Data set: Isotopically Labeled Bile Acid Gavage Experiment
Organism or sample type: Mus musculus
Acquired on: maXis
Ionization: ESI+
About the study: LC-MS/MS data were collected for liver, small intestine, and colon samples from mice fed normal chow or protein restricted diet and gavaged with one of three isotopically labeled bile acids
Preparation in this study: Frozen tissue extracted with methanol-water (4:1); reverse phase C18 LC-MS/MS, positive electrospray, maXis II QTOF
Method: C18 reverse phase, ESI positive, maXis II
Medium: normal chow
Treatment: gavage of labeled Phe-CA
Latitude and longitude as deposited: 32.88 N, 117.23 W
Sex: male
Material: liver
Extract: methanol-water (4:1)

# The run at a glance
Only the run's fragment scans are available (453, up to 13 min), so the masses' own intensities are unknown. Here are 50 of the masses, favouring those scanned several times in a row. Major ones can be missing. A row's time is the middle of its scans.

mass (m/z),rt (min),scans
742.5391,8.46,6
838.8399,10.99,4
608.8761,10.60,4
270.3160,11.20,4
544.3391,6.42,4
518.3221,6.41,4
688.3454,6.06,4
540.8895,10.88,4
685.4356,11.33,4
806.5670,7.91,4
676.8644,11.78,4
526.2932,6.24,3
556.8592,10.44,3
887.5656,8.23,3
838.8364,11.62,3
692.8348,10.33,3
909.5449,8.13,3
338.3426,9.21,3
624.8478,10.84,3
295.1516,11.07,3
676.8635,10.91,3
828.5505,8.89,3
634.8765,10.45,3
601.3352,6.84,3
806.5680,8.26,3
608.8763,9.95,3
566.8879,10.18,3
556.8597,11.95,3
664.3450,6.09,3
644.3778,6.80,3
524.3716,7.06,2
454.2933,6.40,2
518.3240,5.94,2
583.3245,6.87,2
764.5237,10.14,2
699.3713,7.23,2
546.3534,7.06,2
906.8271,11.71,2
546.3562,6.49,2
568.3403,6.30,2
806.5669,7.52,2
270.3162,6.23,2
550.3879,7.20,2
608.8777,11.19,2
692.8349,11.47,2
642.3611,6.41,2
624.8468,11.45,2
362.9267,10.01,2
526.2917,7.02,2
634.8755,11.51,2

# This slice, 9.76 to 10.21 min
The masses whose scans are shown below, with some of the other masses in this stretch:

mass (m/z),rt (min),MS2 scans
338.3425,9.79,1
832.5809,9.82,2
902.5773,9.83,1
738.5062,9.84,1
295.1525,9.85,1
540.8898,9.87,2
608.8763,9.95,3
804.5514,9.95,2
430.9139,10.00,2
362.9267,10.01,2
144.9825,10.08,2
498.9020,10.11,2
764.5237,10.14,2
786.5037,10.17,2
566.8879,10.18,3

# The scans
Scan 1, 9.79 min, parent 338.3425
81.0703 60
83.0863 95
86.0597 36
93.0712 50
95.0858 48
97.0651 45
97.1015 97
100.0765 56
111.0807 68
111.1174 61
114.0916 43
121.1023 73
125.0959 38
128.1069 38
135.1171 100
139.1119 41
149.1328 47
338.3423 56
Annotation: Ion C22H44NO+, likely [M+H]+ of C22H43NO; structure open. Confidence 0.95. Class: Fatty Acyls.
Peaks: 81.0703 C6H9+; 83.0863 C6H11+; 86.0597 C4H8NO+; 95.0858 C7H11+; 97.0651 C6H9O+; 97.1015 C7H13+; 100.0765 C5H10NO+; 111.0807 C7H11O+; 111.1174 C8H15+; 114.0916 C6H12NO+; 121.1023 C9H13+; 125.0959 C8H13O+; 128.1069 C7H14NO+; 135.1171 C10H15+; 139.1119 C9H15O+; 149.1328 C11H17+; 338.3423 precursor

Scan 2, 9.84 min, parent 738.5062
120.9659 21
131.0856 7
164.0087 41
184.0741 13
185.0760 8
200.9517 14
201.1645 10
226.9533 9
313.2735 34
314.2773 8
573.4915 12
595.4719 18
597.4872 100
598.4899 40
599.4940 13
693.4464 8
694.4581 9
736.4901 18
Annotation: Ion formula C41H73NO8P+; adduct and structure open.

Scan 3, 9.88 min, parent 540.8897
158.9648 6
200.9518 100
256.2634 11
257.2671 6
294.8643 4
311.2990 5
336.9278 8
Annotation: Likely inorganic or metal-containing ion. Confidence 0.80.

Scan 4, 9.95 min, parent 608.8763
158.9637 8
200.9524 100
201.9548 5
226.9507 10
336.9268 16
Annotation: Likely inorganic or metal-containing ion. Confidence 0.80.

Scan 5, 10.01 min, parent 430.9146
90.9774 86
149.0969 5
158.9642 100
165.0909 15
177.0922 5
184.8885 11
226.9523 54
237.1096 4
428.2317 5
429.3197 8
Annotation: Likely salt cluster ion. Confidence 0.84.

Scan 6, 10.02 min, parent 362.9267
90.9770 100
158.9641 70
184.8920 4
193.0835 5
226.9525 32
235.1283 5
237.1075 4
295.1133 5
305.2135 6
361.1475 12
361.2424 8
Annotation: Likely salt cluster ion. Confidence 0.80.

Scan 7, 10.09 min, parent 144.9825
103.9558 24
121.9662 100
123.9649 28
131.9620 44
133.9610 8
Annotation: Likely inorganic or metal-containing ion. Confidence 0.80.

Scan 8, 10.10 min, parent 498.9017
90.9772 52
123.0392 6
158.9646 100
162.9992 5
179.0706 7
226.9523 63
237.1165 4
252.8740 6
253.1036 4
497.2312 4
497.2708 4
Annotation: Likely salt cluster ion. Confidence 0.96.

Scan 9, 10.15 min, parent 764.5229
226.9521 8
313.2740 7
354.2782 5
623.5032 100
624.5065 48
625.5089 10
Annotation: PE 38:6, C43H74NO8P, [M+H]+; phosphatidylethanolamine by its class-specific fragments.
Peaks: 313.2740 C19H37O3+; 354.2782 C17H41NO4P+

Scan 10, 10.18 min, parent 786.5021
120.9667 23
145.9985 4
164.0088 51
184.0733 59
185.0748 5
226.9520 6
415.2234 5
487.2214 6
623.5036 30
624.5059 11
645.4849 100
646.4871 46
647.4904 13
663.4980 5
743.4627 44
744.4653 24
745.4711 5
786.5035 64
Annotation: Appears at about the same time as scan 9, and the two masses fit one molecule, C43H74NO8P, as [M+H]+ there and [M+Na]+ here. So this ion is probably C43H74NNaO8P+.
Peaks: 145.9985 C2H6NNaO3P+; 164.0088 C2H8NNaO4P+; 415.2234 C19H37NaO6P+; 487.2214 C25H37NaO6P+; 743.4627 C41H69NaO8P+ loss of C2H5N; 786.5035 precursor

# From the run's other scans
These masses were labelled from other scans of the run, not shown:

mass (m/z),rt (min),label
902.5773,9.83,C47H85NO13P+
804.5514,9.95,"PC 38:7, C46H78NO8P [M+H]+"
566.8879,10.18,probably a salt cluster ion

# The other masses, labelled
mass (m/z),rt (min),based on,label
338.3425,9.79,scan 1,probably C22H43NO [M+H]+
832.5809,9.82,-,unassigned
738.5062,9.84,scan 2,probably C41H73NO8P+
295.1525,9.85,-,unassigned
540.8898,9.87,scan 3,probably an inorganic or metal-containing ion
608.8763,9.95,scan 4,probably an inorganic or metal-containing ion
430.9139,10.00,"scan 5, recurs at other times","probably a salt cluster ion (perhaps background, or a peak's tail)"
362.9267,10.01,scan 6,probably a salt cluster ion
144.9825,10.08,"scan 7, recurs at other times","probably an inorganic or metal-containing ion (perhaps background, or a peak's tail)"
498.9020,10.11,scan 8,probably a salt cluster ion
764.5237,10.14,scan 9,"PE 38:6, C43H74NO8P [M+H]+"
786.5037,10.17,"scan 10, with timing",probably [M+Na]+ of the molecule that gives 764.5237 (PE 38:6)

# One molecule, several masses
- At 10.14 min, 2 masses probably come from one molecule, PE 38:6 (C43H74NO8P): 764.5237 [M+H]+ and 786.5037 [M+Na]+.